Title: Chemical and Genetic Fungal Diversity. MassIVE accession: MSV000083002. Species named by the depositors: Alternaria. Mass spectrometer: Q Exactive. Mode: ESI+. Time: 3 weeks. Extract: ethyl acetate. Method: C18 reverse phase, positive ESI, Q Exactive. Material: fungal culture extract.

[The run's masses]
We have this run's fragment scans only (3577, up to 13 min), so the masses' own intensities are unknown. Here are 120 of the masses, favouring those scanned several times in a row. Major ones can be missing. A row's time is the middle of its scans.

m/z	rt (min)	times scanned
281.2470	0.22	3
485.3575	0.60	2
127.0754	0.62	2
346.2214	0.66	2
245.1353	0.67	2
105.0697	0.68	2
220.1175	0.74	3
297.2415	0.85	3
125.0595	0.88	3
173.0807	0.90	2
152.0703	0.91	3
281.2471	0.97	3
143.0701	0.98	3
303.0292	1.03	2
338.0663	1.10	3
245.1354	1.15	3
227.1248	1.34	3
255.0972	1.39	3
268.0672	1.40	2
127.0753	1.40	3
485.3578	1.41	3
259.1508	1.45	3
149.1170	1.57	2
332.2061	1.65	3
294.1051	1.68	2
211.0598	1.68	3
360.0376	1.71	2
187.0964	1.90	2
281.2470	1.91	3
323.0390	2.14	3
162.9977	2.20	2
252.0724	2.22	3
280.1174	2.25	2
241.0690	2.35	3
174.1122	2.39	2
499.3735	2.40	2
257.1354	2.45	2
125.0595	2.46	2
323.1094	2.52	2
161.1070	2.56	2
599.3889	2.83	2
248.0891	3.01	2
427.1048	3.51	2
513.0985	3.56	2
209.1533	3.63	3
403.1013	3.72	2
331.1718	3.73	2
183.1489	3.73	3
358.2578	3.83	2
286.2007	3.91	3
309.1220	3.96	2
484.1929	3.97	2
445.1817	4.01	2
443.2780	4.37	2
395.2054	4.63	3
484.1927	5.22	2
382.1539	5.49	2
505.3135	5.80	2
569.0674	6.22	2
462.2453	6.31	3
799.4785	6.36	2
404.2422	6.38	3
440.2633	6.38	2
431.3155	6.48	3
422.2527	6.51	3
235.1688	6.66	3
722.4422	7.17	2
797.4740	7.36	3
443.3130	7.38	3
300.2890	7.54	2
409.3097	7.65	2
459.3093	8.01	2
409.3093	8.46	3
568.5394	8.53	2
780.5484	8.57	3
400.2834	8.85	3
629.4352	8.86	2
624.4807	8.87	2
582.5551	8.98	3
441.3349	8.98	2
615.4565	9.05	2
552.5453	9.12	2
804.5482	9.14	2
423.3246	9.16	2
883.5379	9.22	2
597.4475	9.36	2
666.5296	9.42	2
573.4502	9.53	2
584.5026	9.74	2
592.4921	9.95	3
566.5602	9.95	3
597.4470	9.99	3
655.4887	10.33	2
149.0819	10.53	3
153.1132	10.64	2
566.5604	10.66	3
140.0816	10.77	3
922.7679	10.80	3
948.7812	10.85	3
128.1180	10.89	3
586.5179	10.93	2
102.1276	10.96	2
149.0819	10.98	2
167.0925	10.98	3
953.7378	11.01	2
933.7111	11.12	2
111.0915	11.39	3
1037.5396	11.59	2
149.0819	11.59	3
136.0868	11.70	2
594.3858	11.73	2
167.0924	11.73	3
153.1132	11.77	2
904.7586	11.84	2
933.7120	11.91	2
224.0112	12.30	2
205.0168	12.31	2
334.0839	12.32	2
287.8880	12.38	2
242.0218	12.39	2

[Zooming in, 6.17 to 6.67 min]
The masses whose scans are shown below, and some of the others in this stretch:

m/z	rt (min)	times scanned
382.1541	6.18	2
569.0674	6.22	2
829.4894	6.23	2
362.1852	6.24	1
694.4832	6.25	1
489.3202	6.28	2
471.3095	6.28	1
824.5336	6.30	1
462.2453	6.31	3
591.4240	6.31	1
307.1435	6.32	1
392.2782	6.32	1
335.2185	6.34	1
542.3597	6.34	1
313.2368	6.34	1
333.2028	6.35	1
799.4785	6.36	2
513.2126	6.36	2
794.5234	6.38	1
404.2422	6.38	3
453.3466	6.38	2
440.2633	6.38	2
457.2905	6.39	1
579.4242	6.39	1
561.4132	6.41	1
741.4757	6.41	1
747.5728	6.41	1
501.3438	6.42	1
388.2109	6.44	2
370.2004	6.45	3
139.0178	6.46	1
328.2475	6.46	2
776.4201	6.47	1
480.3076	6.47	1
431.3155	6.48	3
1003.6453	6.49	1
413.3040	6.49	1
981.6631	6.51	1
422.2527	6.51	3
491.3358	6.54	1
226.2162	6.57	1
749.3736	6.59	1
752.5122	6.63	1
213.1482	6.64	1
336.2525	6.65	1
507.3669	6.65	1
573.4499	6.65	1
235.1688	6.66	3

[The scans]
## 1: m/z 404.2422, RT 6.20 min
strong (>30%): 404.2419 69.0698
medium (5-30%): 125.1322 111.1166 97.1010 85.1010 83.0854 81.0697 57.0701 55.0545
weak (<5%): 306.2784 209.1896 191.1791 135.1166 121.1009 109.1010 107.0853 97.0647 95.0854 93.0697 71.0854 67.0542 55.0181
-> Ion formula probably C23H34NO5+.
Assigned peaks: 404.2419 C23H34NO5+ precursor | 209.1896 C14H25O+ | 191.1791 C14H23+ | 135.1166 C10H15+ | 125.1322 C9H17+ | 121.1009 C9H13+ | 111.1166 C8H15+ | 109.1010 C8H13+ | 107.0853 C8H11+ | 97.1010 C7H13+ | 97.0647 C6H9O+ | 95.0854 C7H11+ | 93.0697 C7H9+ | 85.1010 C6H13+ | 83.0854 C6H11+ | 81.0697 C6H9+ | 71.0854 C5H11+ | 69.0698 C5H9+ | 67.0542 C5H7+ | 57.0701 C4H9+ | 55.0545 C4H7+ | 55.0181 C3H3O+

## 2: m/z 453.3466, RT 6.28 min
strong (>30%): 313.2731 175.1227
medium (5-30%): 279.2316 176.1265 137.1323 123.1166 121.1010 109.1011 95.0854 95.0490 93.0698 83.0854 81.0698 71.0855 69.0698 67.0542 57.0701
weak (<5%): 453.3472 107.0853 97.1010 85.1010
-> Ion formula probably C29H45N2O2+. This scan alone may not settle the call.
Assigned peaks: 453.3472 C29H45N2O2+ precursor | 279.2316 C18H31O2+ | 175.1227 C11H15N2+ | 137.1323 C10H17+ | 123.1166 C9H15+ | 121.1010 C9H13+ | 109.1011 C8H13+ | 107.0853 C8H11+ | 97.1010 C7H13+ | 95.0854 C7H11+ | 95.0490 C6H7O+ | 93.0698 C7H9+ | 85.1010 C6H13+ | 83.0854 C6H11+ | 81.0698 C6H9+ | 71.0855 C5H11+ | 69.0698 C5H9+ | 67.0542 C5H7+ | 57.0701 C4H9+

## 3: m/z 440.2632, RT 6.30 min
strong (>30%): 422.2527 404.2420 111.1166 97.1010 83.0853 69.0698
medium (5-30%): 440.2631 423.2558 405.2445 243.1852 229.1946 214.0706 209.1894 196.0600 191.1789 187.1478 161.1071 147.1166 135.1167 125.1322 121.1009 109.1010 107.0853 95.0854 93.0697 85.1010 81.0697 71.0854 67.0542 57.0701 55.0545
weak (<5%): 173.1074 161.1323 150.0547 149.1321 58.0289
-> Composition C23H38NO7+; not identified further.
Assigned peaks: 440.2631 C23H38NO7+ precursor | 422.2527 C23H36NO6+ loss of H2O | 404.2420 C23H34NO5+ loss of 2 H2O | 229.1946 C17H25+ | 214.0706 C9H12NO5+ | 209.1894 C14H25O+ | 196.0600 C9H10NO4+ | 191.1789 C14H23+ | 187.1478 C14H19+ | 161.1323 C12H17+ | 150.0547 C8H8NO2+ | 149.1321 C11H17+ | 147.1166 C11H15+ | 135.1167 C10H15+ | 125.1322 C9H17+ | 121.1009 C9H13+ | 111.1166 C8H15+ | 109.1010 C8H13+ | 107.0853 C8H11+ | 97.1010 C7H13+ | 95.0854 C7H11+ | 93.0697 C7H9+ | 85.1010 C6H13+ | 83.0853 C6H11+ | 81.0697 C6H9+ | 71.0854 C5H11+ | 69.0698 C5H9+ | 67.0542 C5H7+ | 58.0289 C2H4NO+ | 57.0701 C4H9+ | 55.0545 C4H7+

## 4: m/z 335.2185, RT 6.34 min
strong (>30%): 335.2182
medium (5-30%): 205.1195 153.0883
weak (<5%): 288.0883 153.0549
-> Ion C18H32NaO4+, likely [M+Na]+ of C18H32O4; structure open.
Assigned peaks: 335.2182 C18H32NaO4+ precursor | 205.1195 C11H18NaO2+ | 153.0883 C7H14NaO2+ | 153.0549 C8H9O3+
Possible structures for C18H32O4 [M+Na]+ (probability): 0.13 11-heptanoyloxyundec-9-enoic acid, CCCCCCC(=O)OCC=CCCCCCCCC(=O)O | 0.04 CCCCCCC(=O)OOC(=O)C1CC(C)CCC1C(C)C | 0.03 Peniciginseng B, CCCCCC(O)C1CC=CC(CCCCCCC(=O)O)O1 | 0.80 none of these

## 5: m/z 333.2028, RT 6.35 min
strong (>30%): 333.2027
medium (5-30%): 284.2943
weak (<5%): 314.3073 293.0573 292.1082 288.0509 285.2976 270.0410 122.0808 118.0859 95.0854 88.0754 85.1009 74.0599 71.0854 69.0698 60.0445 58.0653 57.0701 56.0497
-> Ion formula probably C18H30NaO4+. This scan alone may not settle the call.

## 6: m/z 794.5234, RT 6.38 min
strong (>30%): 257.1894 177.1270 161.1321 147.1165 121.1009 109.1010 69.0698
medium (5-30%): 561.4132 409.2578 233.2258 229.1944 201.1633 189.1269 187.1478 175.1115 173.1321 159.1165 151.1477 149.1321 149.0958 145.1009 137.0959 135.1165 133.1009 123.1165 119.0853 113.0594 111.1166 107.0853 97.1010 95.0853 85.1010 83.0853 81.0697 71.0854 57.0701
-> Tentatively Roselipin 1B, CCC(C)CC(C)CC(C)C(OC1OC(CO)C(O)C(O)C1O)C(C)C=C(C)C(O)C(C)C=C(C)C(O)C(C)C=C(C)C(=O)OCC(O)C(O)C(O)CO or a related isomer (C40H72O14, [M+NH4]+). Class: Prenol lipids.
Assigned peaks: 409.2578 C23H37O6+ | 257.1894 C18H25O+ | 233.2258 C17H29+ | 229.1944 C17H25+ | 201.1633 C15H21+ | 189.1269 C13H17O+ | 187.1478 C14H19+ | 177.1270 C12H17O+ | 175.1115 C12H15O+ | 173.1321 C13H17+ | 161.1321 C12H17+ | 159.1165 C12H15+ | 151.1477 C11H19+ | 149.1321 C11H17+ | 149.0958 C10H13O+ | 147.1165 C11H15+ | 145.1009 C11H13+ | 137.0959 C9H13O+ | 135.1165 C10H15+ | 133.1009 C10H13+ | 123.1165 C9H15+ | 121.1009 C9H13+ | 119.0853 C9H11+ | 113.0594 C6H9O2+ | 111.1166 C8H15+ | 109.1010 C8H13+ | 107.0853 C8H11+ | 97.1010 C7H13+ | 95.0853 C7H11+ | 85.1010 C6H13+ | 83.0853 C6H11+ | 81.0697 C6H9+ | 71.0854 C5H11+ | 69.0698 C5H9+ | 57.0701 C4H9+
Possible structures for C40H72O14 [M+NH4]+ (probability): 0.35 Roselipin 1B, CCC(C)CC(C)CC(C)C(OC1OC(CO)C(O)C(O)C1O)C(C)C=C(C)C(O)C(C)C=C(C)C(O)C(C)C=C(C)C(=O)OCC(O)C(O)C(O)CO | 0.04 CCC(C)CC(C)CC(C)C(OC1OC(CO)C(O)C(O)C1O)C(C)C=C(C)CC(C)(O)C=C(C)C(O)C(C)C=C(C)C(=O)OCC(O)C(O)C(O)CO | 0.61 none of these

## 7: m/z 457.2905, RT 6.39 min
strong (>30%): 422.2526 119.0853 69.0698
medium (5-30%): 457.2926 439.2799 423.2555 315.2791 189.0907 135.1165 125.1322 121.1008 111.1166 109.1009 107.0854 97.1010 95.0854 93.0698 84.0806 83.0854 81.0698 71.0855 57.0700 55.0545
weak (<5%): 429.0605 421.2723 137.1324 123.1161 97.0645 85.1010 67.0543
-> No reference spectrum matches. Candidate ion formulas, none certain: C23H41N2O7+, score 0.49. Mass differences fit H2O + NH3 to 422.2526. By mass alone: 135.1165 C10H15+, 125.1322 C9H17+, 121.1008 C9H13+, 119.0853 C9H11+, 111.1166 C8H15+, 109.1009 C8H13+, 107.0854 C8H11+, 97.1010 C7H13+, 95.0854 C7H11+, 93.0698 C7H9+, 84.0806 C5H10N+, 83.0854 C6H11+, 81.0698 C6H9+, 71.0855 C5H11+, 69.0698 C5H9+, 57.0700 C4H9+, 55.0545 C4H7+.

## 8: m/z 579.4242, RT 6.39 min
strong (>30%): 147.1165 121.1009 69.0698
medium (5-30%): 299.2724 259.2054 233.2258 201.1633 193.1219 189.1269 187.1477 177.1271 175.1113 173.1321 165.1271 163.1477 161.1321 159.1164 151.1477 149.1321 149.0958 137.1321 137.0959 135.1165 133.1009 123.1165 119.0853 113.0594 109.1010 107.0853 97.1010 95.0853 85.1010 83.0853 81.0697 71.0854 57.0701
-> Ion C34H59O7+, likely [M+H]+ of C34H58O7; structure open.
Assigned peaks: 299.2724 C22H35+ | 259.2054 C18H27O+ | 233.2258 C17H29+ | 201.1633 C15H21+ | 193.1219 C12H17O2+ | 189.1269 C13H17O+ | 187.1477 C14H19+ | 177.1271 C12H17O+ | 175.1113 C12H15O+ | 173.1321 C13H17+ | 165.1271 C11H17O+ | 163.1477 C12H19+ | 161.1321 C12H17+ | 159.1164 C12H15+ | 151.1477 C11H19+ | 149.1321 C11H17+ | 149.0958 C10H13O+ | 147.1165 C11H15+ | 137.1321 C10H17+ | 137.0959 C9H13O+ | 135.1165 C10H15+ | 133.1009 C10H13+ | 123.1165 C9H15+ | 121.1009 C9H13+ | 119.0853 C9H11+ | 113.0594 C6H9O2+ | 109.1010 C8H13+ | 107.0853 C8H11+ | 97.1010 C7H13+ | 95.0853 C7H11+ | 85.1010 C6H13+ | 83.0853 C6H11+ | 81.0697 C6H9+ | 71.0854 C5H11+ | 69.0698 C5H9+ | 57.0701 C4H9+

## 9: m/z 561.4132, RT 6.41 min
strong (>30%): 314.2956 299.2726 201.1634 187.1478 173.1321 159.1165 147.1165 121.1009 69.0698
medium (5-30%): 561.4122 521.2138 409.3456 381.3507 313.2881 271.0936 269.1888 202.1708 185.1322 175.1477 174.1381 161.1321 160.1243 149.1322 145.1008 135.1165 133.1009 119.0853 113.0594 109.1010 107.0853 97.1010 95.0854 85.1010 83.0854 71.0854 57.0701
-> Appears at about the same time as scan 8, and together they fit one molecule, C34H58O7, as [M+H]+ there and [M+H-H2O]+ here. So this ion is probably C34H57O6+.
Assigned peaks: 561.4122 C34H57O6+ precursor | 409.3456 C29H45O+ | 381.3507 C28H45+ | 314.2956 C23H38+• | 313.2881 C23H37+ | 299.2726 C22H35+ | 269.1888 C19H25O+ | 202.1708 C15H22+• | 201.1634 C15H21+ | 187.1478 C14H19+ | 185.1322 C14H17+ | 175.1477 C13H19+ | 173.1321 C13H17+ | 161.1321 C12H17+ | 160.1243 C12H16+• | 159.1165 C12H15+ | 149.1322 C11H17+ | 147.1165 C11H15+ | 145.1008 C11H13+ | 135.1165 C10H15+ | 133.1009 C10H13+ | 121.1009 C9H13+ | 119.0853 C9H11+ | 113.0594 C6H9O2+ | 109.1010 C8H13+ | 107.0853 C8H11+ | 97.1010 C7H13+ | 95.0854 C7H11+ | 85.1010 C6H13+ | 83.0854 C6H11+ | 71.0854 C5H11+ | 69.0698 C5H9+ | 57.0701 C4H9+

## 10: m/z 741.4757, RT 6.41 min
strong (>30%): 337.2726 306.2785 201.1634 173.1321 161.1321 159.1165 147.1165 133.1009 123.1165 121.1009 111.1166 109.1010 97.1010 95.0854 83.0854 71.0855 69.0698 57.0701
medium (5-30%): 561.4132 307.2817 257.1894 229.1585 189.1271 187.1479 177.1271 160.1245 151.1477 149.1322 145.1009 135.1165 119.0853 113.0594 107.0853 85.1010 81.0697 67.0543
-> Comes out with scan 6, and together they fit one molecule, C40H72O14, as [M+NH4]+ there and [M+H-2H2O]+ here. Going by this scan only: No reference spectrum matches. No confident formula. Mass differences fit C6H12O6 to 561.4132. By mass alone: 173.1321 C13H17+, 161.1321 C12H17+, 159.1165 C12H15+, 151.1477 C11H19+, 149.1322 C11H17+, 147.1165 C11H15+, 145.1009 C11H13+, 135.1165 C10H15+, 133.1009 C10H13+, 123.1165 C9H15+, 121.1009 C9H13+, 119.0853 C9H11+, 113.0594 C6H9O2+, 111.1166 C8H15+, 109.1010 C8H13+, 107.0853 C8H11+, 97.1010 C7H13+, 95.0854 C7H11+, 85.1010 C6H13+, 83.0854 C6H11+, 81.0697 C6H9+, 71.0855 C5H11+, 69.0698 C5H9+, 67.0543 C5H7+, 57.0701 C4H9+.

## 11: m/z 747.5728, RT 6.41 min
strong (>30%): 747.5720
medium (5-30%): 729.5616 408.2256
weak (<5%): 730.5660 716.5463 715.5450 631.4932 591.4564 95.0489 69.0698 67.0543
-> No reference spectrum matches. No confident formula. Mass differences fit H2O to 729.5616. By mass alone: 95.0489 C6H7O+, 67.0543 C5H7+.

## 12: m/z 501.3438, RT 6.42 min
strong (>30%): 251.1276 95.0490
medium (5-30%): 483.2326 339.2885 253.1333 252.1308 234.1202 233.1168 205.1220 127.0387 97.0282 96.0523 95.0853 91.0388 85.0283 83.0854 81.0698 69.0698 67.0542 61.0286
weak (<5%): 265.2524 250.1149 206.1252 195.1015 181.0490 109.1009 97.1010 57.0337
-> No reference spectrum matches. No confident formula. By mass alone: 127.0387 C6H7O3+, 97.0282 C5H5O2+, 95.0853 C7H11+, 95.0490 C6H7O+, 91.0388 C3H7O3+, 85.0283 C4H5O2+, 83.0854 C6H11+, 81.0698 C6H9+, 69.0698 C5H9+, 67.0542 C5H7+, 61.0286 C2H5O2+.

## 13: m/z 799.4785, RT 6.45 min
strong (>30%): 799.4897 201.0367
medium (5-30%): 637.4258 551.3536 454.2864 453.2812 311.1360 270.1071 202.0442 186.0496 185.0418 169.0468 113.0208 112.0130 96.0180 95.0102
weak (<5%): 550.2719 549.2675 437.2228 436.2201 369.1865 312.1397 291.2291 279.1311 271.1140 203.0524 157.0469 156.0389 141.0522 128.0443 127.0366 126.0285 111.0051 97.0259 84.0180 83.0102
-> Appears at about the same time as scan 6, and the two masses fit one molecule, C40H72O14, as [M+NH4]+ there and [M+Na]+ here. So this ion is probably C40H72NaO14+.
Assigned peaks: 637.4258 C34H62NaO9+ | 551.3536 C29H52NaO8+ | 453.2812 C23H42NaO7+ | 369.1865 C17H30NaO7+ | 291.2291 C17H32NaO2+ | 271.1140 C11H20NaO6+ | 203.0524 C6H12NaO6+ | 201.0367 C6H10NaO6+ | 185.0418 C6H10NaO5+ | 169.0468 C6H10NaO4+ | 157.0469 C5H10NaO4+ | 141.0522 C5H10NaO3+ | 127.0366 C4H8NaO3+ | 113.0208 C3H6NaO3+ | 111.0051 C3H4NaO3+ | 97.0259 C3H6NaO2+ | 95.0102 C3H4NaO2+ | 83.0102 C2H4NaO2+
Possible structures for C40H72O14 [M+Na]+ (probability): 0.27 Roselipin 1B, CCC(C)CC(C)CC(C)C(OC1OC(CO)C(O)C(O)C1O)C(C)C=C(C)C(O)C(C)C=C(C)C(O)C(C)C=C(C)C(=O)OCC(O)C(O)C(O)CO | 0.03 CCC(C)CC(C)CC(C)C(OC1OC(CO)C(O)C(O)C1O)C(C)C=C(C)CC(C)(O)C=C(C)C(O)C(C)C=C(C)C(=O)OCC(O)C(O)C(O)CO | 0.70 none of these

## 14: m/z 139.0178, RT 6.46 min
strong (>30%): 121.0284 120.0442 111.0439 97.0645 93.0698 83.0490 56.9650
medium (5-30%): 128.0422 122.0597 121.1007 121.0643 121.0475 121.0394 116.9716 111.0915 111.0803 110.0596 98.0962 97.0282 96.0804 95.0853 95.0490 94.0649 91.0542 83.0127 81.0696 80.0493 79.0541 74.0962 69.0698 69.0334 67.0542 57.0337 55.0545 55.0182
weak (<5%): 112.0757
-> Reads as calcium adduct ion (CaC4H7N2O+). This scan alone may not settle the call.

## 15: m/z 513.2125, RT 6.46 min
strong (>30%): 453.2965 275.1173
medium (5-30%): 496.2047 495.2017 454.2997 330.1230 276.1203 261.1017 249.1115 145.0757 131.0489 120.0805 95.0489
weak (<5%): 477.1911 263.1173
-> Ion C29H29N4O5+, likely [M+H]+ of C29H28N4O5; structure open. Class: Carboxylic acids and derivatives.
Assigned peaks: 495.2017 C29H27N4O4+ loss of H2O | 477.1911 C29H25N4O3+ loss of 2 H2O | 330.1230 C20H16N3O2+ | 275.1173 C18H15N2O+ | 263.1173 C17H15N2O+ | 261.1017 C17H13N2O+ | 249.1115 C14H17O4+ | 145.0757 C9H9N2+ | 131.0489 C9H7O+ | 120.0805 C8H10N+ | 95.0489 C6H7O+

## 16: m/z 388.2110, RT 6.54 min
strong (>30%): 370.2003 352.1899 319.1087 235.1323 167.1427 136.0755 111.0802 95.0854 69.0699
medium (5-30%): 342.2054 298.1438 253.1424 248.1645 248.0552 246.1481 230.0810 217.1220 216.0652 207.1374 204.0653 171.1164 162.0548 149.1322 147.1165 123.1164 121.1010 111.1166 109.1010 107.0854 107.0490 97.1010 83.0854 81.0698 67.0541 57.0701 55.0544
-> Composition C22H30NO5+; not identified further.
Assigned peaks: 370.2003 C22H28NO4+ loss of H2O | 352.1899 C22H26NO3+ loss of 2 H2O | 342.2054 C21H28NO3+ loss of CH2O2 | 298.1438 C18H20NO3+ loss of C4H10O2 | 253.1424 C14H21O4+ | 248.1645 C15H22NO2+ | 248.0552 C12H10NO5+ | 246.1481 C15H20NO2+ | 235.1323 C14H19O3+ | 230.0810 C13H12NO3+ | 217.1220 C14H17O2+ | 216.0652 C12H10NO3+ | 207.1374 C13H19O2+ | 204.0653 C11H10NO3+ | 171.1164 C13H15+ | 167.1427 C11H19O+ | 162.0548 C9H8NO2+ | 149.1322 C11H17+ | 147.1165 C11H15+ | 136.0755 C8H10NO+ | 123.1164 C9H15+ | 121.1010 C9H13+ | 111.1166 C8H15+ | 111.0802 C7H11O+ | 109.1010 C8H13+ | 107.0854 C8H11+ | 107.0490 C7H7O+ | 97.1010 C7H13+ | 95.0854 C7H11+ | 83.0854 C6H11+ | 81.0698 C6H9+ | 69.0699 C5H9+ | 67.0541 C5H7+ | 57.0701 C4H9+ | 55.0544 C4H7+

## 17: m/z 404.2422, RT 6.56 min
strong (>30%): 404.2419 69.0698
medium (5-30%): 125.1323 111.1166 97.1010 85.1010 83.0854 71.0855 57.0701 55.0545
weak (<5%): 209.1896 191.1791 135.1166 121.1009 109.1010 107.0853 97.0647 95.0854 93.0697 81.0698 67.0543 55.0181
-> Ion formula probably C23H34NO5+.
Assigned peaks: 404.2419 C23H34NO5+ precursor | 209.1896 C14H25O+ | 191.1791 C14H23+ | 135.1166 C10H15+ | 125.1323 C9H17+ | 121.1009 C9H13+ | 111.1166 C8H15+ | 109.1010 C8H13+ | 107.0853 C8H11+ | 97.1010 C7H13+ | 97.0647 C6H9O+ | 95.0854 C7H11+ | 93.0697 C7H9+ | 85.1010 C6H13+ | 83.0854 C6H11+ | 81.0698 C6H9+ | 71.0855 C5H11+ | 69.0698 C5H9+ | 67.0543 C5H7+ | 57.0701 C4H9+ | 55.0545 C4H7+ | 55.0181 C3H3O+

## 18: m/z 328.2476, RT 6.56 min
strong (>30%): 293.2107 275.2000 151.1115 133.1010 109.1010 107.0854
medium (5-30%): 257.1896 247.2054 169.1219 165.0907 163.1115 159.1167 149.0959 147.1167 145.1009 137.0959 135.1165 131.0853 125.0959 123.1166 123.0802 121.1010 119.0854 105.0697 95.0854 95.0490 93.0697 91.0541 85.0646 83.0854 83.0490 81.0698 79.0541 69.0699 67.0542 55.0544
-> Composition C18H34NO4+; not identified further.
Assigned peaks: 293.2107 C18H29O3+ loss of H2O + NH3 | 275.2000 C18H27O2+ loss of 2 H2O + NH3 | 257.1896 C18H25O+ | 247.2054 C17H27O+ | 169.1219 C10H17O2+ | 165.0907 C10H13O2+ | 163.1115 C11H15O+ | 159.1167 C12H15+ | 151.1115 C10H15O+ | 149.0959 C10H13O+ | 147.1167 C11H15+ | 145.1009 C11H13+ | 137.0959 C9H13O+ | 135.1165 C10H15+ | 133.1010 C10H13+ | 131.0853 C10H11+ | 125.0959 C8H13O+ | 123.1166 C9H15+ | 123.0802 C8H11O+ | 121.1010 C9H13+ | 119.0854 C9H11+ | 109.1010 C8H13+ | 107.0854 C8H11+ | 105.0697 C8H9+ | 95.0854 C7H11+ | 95.0490 C6H7O+ | 93.0697 C7H9+ | 91.0541 C7H7+ | 85.0646 C5H9O+ | 83.0854 C6H11+ | 83.0490 C5H7O+ | 81.0698 C6H9+ | 79.0541 C6H7+ | 69.0699 C5H9+ | 67.0542 C5H7+ | 55.0544 C4H7+

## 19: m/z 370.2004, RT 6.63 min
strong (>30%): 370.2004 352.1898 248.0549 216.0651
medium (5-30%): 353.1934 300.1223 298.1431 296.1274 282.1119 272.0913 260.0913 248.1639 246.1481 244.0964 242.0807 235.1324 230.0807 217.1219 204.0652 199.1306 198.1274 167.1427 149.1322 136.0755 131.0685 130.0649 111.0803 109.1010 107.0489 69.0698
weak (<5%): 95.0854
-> Composition C22H28NO4+; not identified further.
Assigned peaks: 370.2004 C22H28NO4+ precursor | 352.1898 C22H26NO3+ loss of H2O | 300.1223 C17H18NO4+ loss of C5H10 | 298.1431 C18H20NO3+ loss of C4H8O | 296.1274 C18H18NO3+ loss of C4H10O | 282.1119 C17H16NO3+ loss of C5H12O | 272.0913 C15H14NO4+ loss of C7H14 | 260.0913 C14H14NO4+ | 248.1639 C15H22NO2+ | 246.1481 C15H20NO2+ | 244.0964 C14H14NO3+ | 242.0807 C14H12NO3+ | 235.1324 C14H19O3+ | 230.0807 C13H12NO3+ | 217.1219 C14H17O2+ | 216.0651 C12H10NO3+ | 204.0652 C11H10NO3+ | 198.1274 C14H16N+ | 167.1427 C11H19O+ | 149.1322 C11H17+ | 136.0755 C8H10NO+ | 130.0649 C9H8N+ | 111.0803 C7H11O+ | 109.1010 C8H13+ | 107.0489 C7H7O+ | 95.0854 C7H11+ | 69.0698 C5H9+

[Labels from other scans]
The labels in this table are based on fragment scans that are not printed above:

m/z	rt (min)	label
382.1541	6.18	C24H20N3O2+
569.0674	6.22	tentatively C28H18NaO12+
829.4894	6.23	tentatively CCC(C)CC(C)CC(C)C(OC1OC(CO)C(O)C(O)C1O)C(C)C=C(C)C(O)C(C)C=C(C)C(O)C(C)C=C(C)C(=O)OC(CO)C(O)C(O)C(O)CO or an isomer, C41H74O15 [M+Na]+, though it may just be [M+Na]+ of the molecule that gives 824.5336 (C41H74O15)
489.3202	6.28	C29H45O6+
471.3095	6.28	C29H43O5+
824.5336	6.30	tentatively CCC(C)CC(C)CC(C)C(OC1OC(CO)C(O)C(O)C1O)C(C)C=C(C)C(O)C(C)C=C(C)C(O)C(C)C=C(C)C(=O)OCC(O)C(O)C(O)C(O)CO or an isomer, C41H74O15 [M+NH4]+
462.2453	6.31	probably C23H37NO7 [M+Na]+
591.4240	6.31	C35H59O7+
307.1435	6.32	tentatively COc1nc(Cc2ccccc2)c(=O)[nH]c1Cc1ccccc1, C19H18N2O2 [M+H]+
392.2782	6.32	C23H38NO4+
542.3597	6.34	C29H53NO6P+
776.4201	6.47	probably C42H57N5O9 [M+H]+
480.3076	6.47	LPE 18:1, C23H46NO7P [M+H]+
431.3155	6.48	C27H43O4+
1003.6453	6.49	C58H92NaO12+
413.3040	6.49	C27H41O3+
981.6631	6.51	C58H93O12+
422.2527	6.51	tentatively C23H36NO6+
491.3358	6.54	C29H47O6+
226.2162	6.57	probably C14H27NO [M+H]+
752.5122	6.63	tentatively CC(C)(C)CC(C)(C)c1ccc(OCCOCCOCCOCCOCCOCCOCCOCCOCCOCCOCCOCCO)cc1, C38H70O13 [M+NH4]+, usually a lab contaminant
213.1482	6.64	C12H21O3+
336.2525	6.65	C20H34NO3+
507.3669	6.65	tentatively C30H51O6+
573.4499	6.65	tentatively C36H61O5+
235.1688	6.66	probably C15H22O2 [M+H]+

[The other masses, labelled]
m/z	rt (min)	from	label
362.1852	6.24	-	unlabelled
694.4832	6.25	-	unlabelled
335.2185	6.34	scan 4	probably C18H32O4 [M+Na]+
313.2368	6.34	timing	probably [M+H]+ of the molecule that gives 335.2185 (C18H32O4)
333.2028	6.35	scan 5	tentatively C18H30NaO4+
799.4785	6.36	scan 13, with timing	probably [M+Na]+ of the molecule that gives 794.5234 (tentatively Roselipin 1B or an isomer)
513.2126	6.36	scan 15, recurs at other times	probably C29H28N4O5 [M+H]+ (perhaps background, or a peak's tail)
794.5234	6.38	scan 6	tentatively Roselipin 1B or an isomer, C40H72O14 [M+NH4]+
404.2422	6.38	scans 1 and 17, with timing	probably [M+H-2H2O]+ of the molecule that gives 462.2453 (C23H37NO7)
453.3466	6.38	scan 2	tentatively C29H45N2O2+
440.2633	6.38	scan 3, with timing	probably [M+H]+ of the molecule that gives 462.2453 (C23H37NO7)
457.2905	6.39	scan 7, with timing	probably [M+NH4]+ of the molecule that gives 462.2453 (C23H37NO7)
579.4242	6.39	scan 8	probably C34H58O7 [M+H]+
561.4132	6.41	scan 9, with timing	probably [M+H-H2O]+ of the molecule that gives 579.4242 (C34H58O7)
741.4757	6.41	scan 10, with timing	probably [M+H-2H2O]+ of the molecule that gives 794.5234 (tentatively Roselipin 1B or an isomer)
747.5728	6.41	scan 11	unlabelled
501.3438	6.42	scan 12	unlabelled
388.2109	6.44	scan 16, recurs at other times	C22H30NO5+ (perhaps background, or a peak's tail)
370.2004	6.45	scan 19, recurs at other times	C22H28NO4+ (perhaps background, or a peak's tail)
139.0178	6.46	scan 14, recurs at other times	probably a calcium adduct ion (perhaps background, or a peak's tail)
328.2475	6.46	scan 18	C18H34NO4+
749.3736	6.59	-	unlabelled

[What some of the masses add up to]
- At 6.31 min, 4 masses probably come from one molecule, C23H37NO7: 462.2453 [M+Na]+, 440.2633 [M+H]+, 457.2905 [M+NH4]+ and 404.2422 [M+H-2H2O]+.
- At 6.34 min, 2 masses probably come from one molecule, C18H32O4: 335.2185 [M+Na]+ and 313.2368 [M+H]+.
- At 6.38 min, 3 masses probably come from one molecule, tentatively Roselipin 1B or an isomer (C40H72O14): 794.5234 [M+NH4]+, 799.4785 [M+Na]+ and 741.4757 [M+H-2H2O]+.
- At 6.39 min, 2 masses probably come from one molecule, C34H58O7: 579.4242 [M+H]+ and 561.4132 [M+H-H2O]+.